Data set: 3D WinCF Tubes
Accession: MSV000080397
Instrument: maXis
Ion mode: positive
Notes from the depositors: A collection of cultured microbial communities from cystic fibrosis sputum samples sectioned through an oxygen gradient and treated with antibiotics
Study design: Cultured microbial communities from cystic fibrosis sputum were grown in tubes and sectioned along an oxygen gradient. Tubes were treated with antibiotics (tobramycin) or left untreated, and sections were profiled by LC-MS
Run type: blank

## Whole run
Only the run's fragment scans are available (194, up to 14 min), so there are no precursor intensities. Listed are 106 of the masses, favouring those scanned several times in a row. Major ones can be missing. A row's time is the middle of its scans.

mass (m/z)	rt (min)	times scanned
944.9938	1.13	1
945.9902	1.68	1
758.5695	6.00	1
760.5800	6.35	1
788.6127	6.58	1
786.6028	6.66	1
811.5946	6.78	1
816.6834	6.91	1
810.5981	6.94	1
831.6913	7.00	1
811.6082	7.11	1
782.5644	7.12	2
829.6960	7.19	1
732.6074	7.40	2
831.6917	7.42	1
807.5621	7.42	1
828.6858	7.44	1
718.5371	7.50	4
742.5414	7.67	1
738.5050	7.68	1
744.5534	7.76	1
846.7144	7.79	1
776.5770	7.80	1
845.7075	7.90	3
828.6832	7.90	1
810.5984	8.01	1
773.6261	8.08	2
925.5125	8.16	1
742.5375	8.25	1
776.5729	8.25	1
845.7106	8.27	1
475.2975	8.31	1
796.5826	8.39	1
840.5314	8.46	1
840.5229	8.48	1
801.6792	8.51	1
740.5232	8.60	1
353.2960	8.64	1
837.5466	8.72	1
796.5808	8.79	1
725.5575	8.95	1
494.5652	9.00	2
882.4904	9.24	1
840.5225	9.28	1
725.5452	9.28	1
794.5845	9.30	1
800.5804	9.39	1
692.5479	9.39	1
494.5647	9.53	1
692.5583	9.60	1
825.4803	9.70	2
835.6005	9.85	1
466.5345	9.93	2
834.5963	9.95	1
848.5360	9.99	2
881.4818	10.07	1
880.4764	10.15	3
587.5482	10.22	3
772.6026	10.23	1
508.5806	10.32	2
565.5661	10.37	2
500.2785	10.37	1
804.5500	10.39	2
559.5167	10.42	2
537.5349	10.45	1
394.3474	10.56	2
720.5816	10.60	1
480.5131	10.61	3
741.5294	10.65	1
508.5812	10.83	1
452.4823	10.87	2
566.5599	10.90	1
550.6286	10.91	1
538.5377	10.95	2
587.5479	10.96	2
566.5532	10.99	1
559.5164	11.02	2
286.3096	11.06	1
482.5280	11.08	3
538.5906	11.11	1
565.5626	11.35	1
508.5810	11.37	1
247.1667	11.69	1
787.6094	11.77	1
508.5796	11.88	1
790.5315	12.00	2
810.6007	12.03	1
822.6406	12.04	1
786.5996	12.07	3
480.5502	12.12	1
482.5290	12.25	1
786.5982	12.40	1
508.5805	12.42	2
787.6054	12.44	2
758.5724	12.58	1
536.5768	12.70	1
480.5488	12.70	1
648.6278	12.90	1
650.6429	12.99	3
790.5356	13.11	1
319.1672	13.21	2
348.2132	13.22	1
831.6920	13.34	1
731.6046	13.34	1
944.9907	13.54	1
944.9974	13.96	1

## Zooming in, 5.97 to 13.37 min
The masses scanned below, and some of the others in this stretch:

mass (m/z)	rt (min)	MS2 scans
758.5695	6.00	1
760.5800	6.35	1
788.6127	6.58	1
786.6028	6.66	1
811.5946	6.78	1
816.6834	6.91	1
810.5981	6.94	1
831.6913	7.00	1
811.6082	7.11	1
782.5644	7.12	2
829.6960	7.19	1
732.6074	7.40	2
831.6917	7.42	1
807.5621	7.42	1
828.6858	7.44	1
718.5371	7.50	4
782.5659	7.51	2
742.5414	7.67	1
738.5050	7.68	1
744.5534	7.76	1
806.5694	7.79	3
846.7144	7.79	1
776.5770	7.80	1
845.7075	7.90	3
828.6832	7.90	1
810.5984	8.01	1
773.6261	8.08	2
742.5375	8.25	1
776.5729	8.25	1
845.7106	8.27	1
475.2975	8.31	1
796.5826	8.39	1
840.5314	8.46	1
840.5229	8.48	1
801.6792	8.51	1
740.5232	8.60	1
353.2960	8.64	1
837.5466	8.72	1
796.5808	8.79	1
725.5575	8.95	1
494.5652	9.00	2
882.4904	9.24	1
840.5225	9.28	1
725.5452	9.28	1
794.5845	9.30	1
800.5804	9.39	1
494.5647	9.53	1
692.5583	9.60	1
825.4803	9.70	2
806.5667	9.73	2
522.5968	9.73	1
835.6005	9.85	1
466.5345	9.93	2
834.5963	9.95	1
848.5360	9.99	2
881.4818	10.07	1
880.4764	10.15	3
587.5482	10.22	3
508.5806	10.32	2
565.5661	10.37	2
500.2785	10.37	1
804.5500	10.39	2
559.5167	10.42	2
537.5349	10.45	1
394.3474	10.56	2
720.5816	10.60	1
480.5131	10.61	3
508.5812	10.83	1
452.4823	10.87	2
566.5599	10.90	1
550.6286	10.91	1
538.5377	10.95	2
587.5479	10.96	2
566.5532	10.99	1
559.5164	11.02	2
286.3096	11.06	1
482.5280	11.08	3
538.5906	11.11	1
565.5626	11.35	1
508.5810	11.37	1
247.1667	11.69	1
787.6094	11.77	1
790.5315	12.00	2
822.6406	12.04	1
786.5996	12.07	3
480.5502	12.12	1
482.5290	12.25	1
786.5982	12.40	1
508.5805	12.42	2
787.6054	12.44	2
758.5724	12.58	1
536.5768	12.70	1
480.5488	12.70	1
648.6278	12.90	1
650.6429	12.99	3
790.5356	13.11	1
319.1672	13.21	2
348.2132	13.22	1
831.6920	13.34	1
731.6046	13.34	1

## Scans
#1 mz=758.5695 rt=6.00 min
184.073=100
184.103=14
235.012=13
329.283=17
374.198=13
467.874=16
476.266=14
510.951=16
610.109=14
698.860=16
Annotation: [M+H]+ of PC 34:2, C42H80NO8P (rule-based lipid annotation).
Assigned peaks: 329.283 C23H37O+

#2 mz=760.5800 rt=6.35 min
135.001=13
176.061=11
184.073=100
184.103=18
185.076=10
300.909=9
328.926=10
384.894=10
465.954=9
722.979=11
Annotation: Level 3: PC 34:1 | C42H82NO8P | [M+H]+. Sum composition; the individual chains are not resolved.

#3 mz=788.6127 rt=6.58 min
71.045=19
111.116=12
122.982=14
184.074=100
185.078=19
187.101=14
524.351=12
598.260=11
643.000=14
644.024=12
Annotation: phosphatidylcholine; PC 36:1; C44H86NO8P; [M+H]+. Sum composition; the individual chains are not resolved.
Assigned peaks: 111.116 C8H15+

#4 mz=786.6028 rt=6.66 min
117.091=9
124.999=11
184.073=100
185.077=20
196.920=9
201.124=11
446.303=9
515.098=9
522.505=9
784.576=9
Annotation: phosphatidylcholine; PC 36:2; C44H84NO8P; [M+H]+. Only the total of carbons and double bonds is known.
Assigned peaks: 117.091 C6H13O2+; 124.999 C2H6O4P+; 446.303 C23H45NO5P+

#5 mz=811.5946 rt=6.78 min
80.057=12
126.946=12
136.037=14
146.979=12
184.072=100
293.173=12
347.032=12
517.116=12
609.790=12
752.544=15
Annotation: Ion formula probably C45H84N2O8P+.
Assigned peaks: 293.173 C17H25O4+

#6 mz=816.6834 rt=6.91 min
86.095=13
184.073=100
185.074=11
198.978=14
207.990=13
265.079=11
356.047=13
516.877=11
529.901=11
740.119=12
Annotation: Probably PC O-39:1, C47H94NO7P, as [M+H]+.

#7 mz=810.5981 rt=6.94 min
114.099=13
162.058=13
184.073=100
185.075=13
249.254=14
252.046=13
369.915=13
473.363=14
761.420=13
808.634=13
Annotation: Probably PC 38:4, C46H84NO8P, as [M+H]+.

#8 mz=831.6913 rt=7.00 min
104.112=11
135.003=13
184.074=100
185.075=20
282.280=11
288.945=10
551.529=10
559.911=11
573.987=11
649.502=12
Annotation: A weak lead: SM 42:0;O4, C47H97N2O8P, [M+H-H2O]+. A better scan would help confirm this.
Assigned peaks: 282.280 C18H36NO+

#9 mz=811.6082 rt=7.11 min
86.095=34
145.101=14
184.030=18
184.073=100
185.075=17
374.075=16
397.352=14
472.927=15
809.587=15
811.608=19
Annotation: Fragments with one fitting formula: 145.101 C11H13+, 86.095 C5H12N+. No formula scored well. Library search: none.

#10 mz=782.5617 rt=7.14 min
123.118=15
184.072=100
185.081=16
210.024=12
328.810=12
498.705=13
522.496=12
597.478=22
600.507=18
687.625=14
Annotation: A weak lead: PC 36:4, C44H80NO8P, [M+H]+. A better scan would help confirm this.
Assigned peaks: 185.081 C9H13O4+

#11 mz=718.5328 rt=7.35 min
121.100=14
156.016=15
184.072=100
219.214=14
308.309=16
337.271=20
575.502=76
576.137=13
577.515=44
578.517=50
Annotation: Ion formula probably C39H77NO8P+.
Assigned peaks: 121.100 C9H13+; 337.271 C21H37O3+; 575.502 C37H67O4+; 577.515 C37H69O4+

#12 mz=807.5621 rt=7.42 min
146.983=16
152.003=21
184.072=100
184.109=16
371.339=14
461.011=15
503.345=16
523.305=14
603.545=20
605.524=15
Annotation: Ion formula probably C45H80N2O8P+.
Assigned peaks: 146.983 C4H4O4P+; 184.109 C6H19NO3P+; 371.339 C25H43N2+

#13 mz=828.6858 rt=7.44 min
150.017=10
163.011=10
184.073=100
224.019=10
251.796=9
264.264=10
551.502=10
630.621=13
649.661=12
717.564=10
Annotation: ether phosphatidylcholine; PC O-40:2; C48H94NO7P; [M+H]+.
Assigned peaks: 150.017 C7H4NO3+; 551.502 C35H67O4+; 649.661 C47H85+

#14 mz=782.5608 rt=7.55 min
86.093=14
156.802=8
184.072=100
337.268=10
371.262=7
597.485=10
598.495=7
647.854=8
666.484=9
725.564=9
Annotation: No formula scored well. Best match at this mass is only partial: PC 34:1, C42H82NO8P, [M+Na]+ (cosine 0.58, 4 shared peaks).

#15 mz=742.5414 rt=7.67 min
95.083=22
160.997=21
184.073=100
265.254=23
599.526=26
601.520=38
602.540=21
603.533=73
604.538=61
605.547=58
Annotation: Ion formula probably C41H77NO8P+.
Assigned peaks: 601.520 C39H69O4+; 603.533 C39H71O4+; 605.547 C39H73O4+

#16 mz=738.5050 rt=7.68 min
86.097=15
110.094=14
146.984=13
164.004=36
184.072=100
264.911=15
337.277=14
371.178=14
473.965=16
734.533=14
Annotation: Ion C41H73NO8P+, likely [M+H]+ of C41H72NO8P; structure open.

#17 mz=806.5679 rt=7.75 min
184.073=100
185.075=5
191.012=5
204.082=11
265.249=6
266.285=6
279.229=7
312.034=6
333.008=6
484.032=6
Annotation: Probably PC 38:6, C46H80NO8P, as [M+H]+.
Assigned peaks: 265.249 C18H33O+; 266.285 C18H36N+; 279.229 C18H31O2+

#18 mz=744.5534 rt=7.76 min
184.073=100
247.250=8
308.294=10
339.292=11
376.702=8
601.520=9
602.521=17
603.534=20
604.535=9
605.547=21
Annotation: Ion formula probably C41H79NO8P+. Likely class: Glycerophospholipids.
Assigned peaks: 308.294 C20H38NO+; 601.520 C39H69O4+; 602.521 C35H73NO4P+; 603.534 C39H71O4+; 605.547 C39H73O4+

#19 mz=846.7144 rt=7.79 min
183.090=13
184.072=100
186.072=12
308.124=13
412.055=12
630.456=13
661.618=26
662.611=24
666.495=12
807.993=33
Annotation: A weak lead: PC O-40:2, C48H94NO7P, [M+NH4]+. What was isolated is the M+1 isotope of that ion.

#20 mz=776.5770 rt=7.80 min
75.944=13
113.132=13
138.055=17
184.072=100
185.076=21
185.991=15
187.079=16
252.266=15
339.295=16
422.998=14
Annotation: A weak lead: PC 34:1;O, C42H82NO9P, [M+H]+. A better scan would help confirm this.
Assigned peaks: 113.132 C8H17+; 138.055 C7H8NO2+; 252.266 C17H34N+

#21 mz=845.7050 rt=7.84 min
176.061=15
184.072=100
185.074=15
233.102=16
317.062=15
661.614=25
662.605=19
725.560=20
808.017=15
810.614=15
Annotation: Ion formula probably C48H98N2O7P+. A better scan would help confirm this.
Assigned peaks: 661.614 C43H81O4+; 662.605 C42H80NO4+

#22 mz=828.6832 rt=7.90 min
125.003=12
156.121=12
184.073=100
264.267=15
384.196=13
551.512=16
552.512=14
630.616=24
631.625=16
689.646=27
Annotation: Level 3: PC O-40:2 | C48H94NO7P | [M+H]+.
Assigned peaks: 264.267 C18H34N+; 630.616 C42H80NO2+; 689.646 C45H85O4+

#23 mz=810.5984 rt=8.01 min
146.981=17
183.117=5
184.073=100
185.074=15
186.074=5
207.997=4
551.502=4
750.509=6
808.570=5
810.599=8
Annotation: Ion C46H85NO8P+, likely [M+H]+ of C46H84NO8P; structure open. Likely class: Glycerophospholipids.
Assigned peaks: 183.117 C14H15+; 186.074 C8H12NO4+; 551.502 C35H67O4+; 810.599 C46H85NO8P+ precursor

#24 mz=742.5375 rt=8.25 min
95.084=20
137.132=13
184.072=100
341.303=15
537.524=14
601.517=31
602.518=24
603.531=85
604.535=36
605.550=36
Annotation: Ion formula C41H77NO8P+; adduct and structure open. Likely class: Glycerophospholipids.
Assigned peaks: 95.084 C7H11+; 137.132 C10H17+; 341.303 C21H41O3+; 537.524 C35H69O3+; 601.517 C39H69O4+; 603.531 C39H71O4+; 605.550 C39H73O4+

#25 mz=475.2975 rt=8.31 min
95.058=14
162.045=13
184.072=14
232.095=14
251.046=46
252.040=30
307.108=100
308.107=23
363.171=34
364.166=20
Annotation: Ion formula probably C28H44O4P+.
Structure candidates for C28H43O4P [M+H]+, most likely first: 17% bis(2,4-ditert-butylphenyl) hydrogen phosphate, CC(C)(C)c1ccc(OP(=O)(O)Oc2ccc(C(C)(C)C)cc2C(C)(C)C)c(C(C)(C)C)c1; 13% CC(C)(C)CC(C)(C)c1ccc(OP(=O)(O)Oc2ccc(C(C)(C)CC(C)(C)C)cc2)cc1; 70% other
Assigned peaks: 251.046 C12H12O4P+; 307.108 C16H20O4P+; 363.171 C20H28O4P+

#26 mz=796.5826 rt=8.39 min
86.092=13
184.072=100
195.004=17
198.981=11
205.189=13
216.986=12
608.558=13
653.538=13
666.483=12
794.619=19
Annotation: Ion formula probably C45H83NO8P+.
Assigned peaks: 195.004 C5H8O6P+; 608.558 C38H74NO4+; 666.483 C38H69NO6P+

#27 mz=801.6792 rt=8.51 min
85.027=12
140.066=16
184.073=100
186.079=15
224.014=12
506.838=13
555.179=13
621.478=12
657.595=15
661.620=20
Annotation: SM 41:1;O2, C46H93N2O6P, [M+H]+; sphingomyelin by its class-specific fragments.
Assigned peaks: 85.027 C4H5O2+

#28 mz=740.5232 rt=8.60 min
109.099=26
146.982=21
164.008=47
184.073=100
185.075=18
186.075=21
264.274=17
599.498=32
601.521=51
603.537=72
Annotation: Ion formula probably C41H75NO8P+. Likely class: Glycerophospholipids.
Assigned peaks: 599.498 C39H67O4+; 601.521 C39H69O4+; 603.537 C39H71O4+

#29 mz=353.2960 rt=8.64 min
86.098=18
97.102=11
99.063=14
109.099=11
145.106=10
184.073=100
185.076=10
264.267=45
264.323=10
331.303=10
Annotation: Fragments with one fitting formula: 97.102 C7H13+. No formula scored well. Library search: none.

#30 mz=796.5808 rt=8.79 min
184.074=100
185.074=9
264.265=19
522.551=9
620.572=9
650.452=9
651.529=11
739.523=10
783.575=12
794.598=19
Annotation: Ion formula probably C45H83NO8P+.
Assigned peaks: 650.452 C37H65NO6P+; 739.523 C42H76O8P+

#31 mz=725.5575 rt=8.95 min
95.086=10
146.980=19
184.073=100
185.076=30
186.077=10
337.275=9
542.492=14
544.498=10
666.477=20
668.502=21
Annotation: Probably SM 36:4;O2, C41H77N2O6P, as [M+H]+.
Assigned peaks: 95.086 C7H11+; 542.492 C36H64NO2+; 666.477 C38H69NO6P+; 668.502 C38H71NO6P+

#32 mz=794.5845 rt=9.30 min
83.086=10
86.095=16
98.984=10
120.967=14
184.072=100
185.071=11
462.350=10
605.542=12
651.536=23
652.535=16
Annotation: Fragments with one fitting formula: 86.095 C5H12N+, 83.086 C6H11+. No formula scored well. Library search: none.

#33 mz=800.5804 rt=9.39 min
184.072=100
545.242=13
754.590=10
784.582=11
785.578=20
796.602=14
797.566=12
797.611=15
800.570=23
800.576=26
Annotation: A weak lead: PC 36:3;O, C44H82NO9P, [M+H]+.

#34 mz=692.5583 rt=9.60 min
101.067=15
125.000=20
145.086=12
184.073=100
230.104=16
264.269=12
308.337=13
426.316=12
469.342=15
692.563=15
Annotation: [M+H]+ of PC O-30:0, C38H78NO7P (rule-based lipid annotation).
Assigned peaks: 125.000 C2H6O4P+; 145.086 C7H13O3+; 264.269 C18H34N+; 692.563 C38H79NO7P+ precursor

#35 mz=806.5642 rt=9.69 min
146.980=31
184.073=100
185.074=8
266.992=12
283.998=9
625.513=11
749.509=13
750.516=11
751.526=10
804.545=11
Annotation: Probably PC 38:6, C46H80NO8P, as [M+H]+.
Assigned peaks: 749.509 C43H74O8P+; 751.526 C43H76O8P+

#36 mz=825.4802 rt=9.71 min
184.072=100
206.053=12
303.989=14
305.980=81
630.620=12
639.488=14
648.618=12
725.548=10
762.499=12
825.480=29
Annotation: No formula scored well. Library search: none.

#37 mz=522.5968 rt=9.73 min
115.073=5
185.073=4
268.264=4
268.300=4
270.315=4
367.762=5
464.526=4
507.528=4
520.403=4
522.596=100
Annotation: Ion formula probably C36H76N+.

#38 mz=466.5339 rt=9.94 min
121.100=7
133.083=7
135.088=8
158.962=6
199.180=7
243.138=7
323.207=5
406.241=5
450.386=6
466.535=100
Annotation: Ion formula probably C32H68N+. A better scan would help confirm this.

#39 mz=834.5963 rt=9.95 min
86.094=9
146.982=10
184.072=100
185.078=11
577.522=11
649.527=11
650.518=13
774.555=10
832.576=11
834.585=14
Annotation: Probably PC 40:6, C48H84NO8P, as [M+H]+.
Assigned peaks: 146.982 C4H4O4P+

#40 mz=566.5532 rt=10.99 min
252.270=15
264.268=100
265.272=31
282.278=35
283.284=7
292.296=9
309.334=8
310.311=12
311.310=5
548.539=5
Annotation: Level 3: Cer 18:1;O2/18:0 | C36H71NO3 | [M+H]+.
Assigned peaks: 264.268 C18H34N+; 282.278 C18H36NO+; 310.311 C20H40NO+; 548.539 C36H70NO2+

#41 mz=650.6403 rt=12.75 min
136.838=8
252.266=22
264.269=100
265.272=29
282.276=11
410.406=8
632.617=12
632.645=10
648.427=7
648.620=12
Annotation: Cer 18:1;O2/24:0, C42H83NO3, [M+H]+; ceramide by its class-specific fragments.
Assigned peaks: 252.266 C17H34N+; 264.269 C18H34N+; 282.276 C18H36NO+

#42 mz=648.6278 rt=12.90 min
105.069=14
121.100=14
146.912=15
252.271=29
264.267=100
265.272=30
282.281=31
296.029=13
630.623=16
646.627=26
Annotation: The fragments point to ceramide: Cer 18:1;O2/24:1, C42H81NO3, [M+H]+.
Assigned peaks: 105.069 C8H9+; 121.100 C9H13+; 264.267 C18H34N+; 282.281 C18H36NO+

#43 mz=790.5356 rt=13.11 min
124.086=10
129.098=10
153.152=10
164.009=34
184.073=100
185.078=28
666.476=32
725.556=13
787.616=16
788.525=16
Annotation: Ion formula probably C45H77NO8P+. Likely class: Glycerophospholipids.
Assigned peaks: 164.009 C4H7NO4P+

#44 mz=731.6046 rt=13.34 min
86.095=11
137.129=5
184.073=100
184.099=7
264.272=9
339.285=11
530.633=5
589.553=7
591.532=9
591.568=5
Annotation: Level 3: SM 36:1;O2 | C41H83N2O6P | [M+H]+.

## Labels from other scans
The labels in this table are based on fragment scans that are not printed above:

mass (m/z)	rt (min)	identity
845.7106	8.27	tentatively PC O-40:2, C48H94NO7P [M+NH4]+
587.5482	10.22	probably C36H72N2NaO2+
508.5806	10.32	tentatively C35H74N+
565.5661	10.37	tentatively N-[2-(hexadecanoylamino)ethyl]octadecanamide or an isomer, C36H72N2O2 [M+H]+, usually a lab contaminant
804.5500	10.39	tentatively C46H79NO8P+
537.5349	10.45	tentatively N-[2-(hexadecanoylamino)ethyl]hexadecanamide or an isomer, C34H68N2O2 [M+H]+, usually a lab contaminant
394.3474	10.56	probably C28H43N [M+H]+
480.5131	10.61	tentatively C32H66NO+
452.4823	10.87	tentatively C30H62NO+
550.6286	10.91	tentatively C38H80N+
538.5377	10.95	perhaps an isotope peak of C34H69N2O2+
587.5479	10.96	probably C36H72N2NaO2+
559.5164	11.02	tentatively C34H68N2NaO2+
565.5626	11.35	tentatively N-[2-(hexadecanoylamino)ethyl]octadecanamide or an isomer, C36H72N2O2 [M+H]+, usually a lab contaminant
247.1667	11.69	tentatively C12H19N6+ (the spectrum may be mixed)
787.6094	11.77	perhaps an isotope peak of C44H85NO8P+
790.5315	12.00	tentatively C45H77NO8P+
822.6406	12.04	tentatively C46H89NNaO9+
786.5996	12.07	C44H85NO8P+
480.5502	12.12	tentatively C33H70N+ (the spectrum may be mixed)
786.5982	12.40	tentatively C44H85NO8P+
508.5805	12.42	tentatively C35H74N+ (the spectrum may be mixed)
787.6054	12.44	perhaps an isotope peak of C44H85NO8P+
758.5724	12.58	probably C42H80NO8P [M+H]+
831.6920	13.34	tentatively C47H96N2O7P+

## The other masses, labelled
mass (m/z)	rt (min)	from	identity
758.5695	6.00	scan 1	PC 34:2, C42H80NO8P [M+H]+
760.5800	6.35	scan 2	PC 34:1, C42H82NO8P [M+H]+
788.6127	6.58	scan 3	PC 36:1, C44H86NO8P [M+H]+
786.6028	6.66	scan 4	PC 36:2, C44H84NO8P [M+H]+
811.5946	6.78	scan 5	tentatively C45H84N2O8P+
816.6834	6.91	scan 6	likely PC O-39:1, C47H94NO7P [M+H]+
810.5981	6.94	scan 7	likely PC 38:4, C46H84NO8P [M+H]+
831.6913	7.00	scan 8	tentatively SM 42:0;O4, C47H97N2O8P [M+H-H2O]+
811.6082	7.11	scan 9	not assigned
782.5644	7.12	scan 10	tentatively PC 36:4, C44H80NO8P [M+H]+
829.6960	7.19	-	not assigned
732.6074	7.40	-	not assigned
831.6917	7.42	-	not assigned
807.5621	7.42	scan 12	tentatively C45H80N2O8P+
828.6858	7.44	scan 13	PC O-40:2, C48H94NO7P [M+H]+
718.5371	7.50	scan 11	tentatively C39H77NO8P+
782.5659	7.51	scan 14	not assigned
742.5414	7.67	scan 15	tentatively C41H77NO8P+
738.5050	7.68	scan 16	probably C41H72NO8P [M+H]+
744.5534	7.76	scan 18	tentatively C41H79NO8P+
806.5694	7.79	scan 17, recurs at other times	likely PC 38:6, C46H80NO8P [M+H]+ (perhaps background, or a peak's tail)
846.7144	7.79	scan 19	perhaps an isotope peak of C48H98N2O7P+
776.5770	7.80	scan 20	tentatively PC 34:1;O, C42H82NO9P [M+H]+
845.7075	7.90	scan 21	tentatively C48H98N2O7P+
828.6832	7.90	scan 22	PC O-40:2, C48H94NO7P [M+H]+
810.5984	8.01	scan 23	probably C46H84NO8P [M+H]+
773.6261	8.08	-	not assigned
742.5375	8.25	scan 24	C41H77NO8P+
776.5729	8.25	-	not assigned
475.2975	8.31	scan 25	tentatively C28H44O4P+
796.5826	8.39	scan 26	tentatively C45H83NO8P+
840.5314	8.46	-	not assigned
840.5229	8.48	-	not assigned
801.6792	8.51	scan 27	SM 41:1;O2, C46H93N2O6P [M+H]+
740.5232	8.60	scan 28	tentatively C41H75NO8P+
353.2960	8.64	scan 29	not assigned
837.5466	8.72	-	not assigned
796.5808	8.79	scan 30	tentatively C45H83NO8P+
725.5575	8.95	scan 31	likely SM 36:4;O2, C41H77N2O6P [M+H]+
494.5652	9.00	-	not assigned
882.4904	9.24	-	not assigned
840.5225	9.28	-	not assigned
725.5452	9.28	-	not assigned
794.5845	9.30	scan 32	not assigned
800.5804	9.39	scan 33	tentatively PC 36:3;O, C44H82NO9P [M+H]+
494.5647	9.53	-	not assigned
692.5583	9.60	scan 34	PC O-30:0, C38H78NO7P [M+H]+
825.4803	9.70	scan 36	not assigned
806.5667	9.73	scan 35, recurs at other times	likely PC 38:6, C46H80NO8P [M+H]+ (perhaps background, or a peak's tail)
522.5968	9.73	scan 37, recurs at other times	tentatively C36H76N+ (perhaps background, or a peak's tail)
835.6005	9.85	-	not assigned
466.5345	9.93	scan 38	tentatively C32H68N+
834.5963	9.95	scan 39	likely PC 40:6, C48H84NO8P [M+H]+
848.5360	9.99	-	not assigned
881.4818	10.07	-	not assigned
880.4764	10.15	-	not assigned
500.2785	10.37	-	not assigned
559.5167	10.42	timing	probably [M+Na]+ of the molecule that gives 537.5349 (tentatively N-[2-(hexadecanoylamino)ethyl]hexadecanamide or an isomer), usually a lab contaminant
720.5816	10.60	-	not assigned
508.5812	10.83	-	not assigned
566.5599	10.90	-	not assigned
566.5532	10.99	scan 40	Cer 18:1;O2/18:0, C36H71NO3 [M+H]+
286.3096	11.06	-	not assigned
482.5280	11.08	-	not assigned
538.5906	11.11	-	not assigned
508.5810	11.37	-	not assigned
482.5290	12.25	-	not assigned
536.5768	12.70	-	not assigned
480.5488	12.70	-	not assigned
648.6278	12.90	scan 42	Cer 18:1;O2/24:1, C42H81NO3 [M+H]+
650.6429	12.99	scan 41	Cer 18:1;O2/24:0, C42H83NO3 [M+H]+
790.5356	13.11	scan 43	tentatively C45H77NO8P+
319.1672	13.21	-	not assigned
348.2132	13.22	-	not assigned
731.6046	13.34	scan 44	SM 36:1;O2, C41H83N2O6P [M+H]+

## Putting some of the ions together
- At 10.45 min, 2 masses probably come from one molecule, tentatively N-[2-(hexadecanoylamino)ethyl]hexadecanamide or an isomer (C34H68N2O2), usually a lab contaminant: 537.5349 [M+H]+ and 559.5167 [M+Na]+.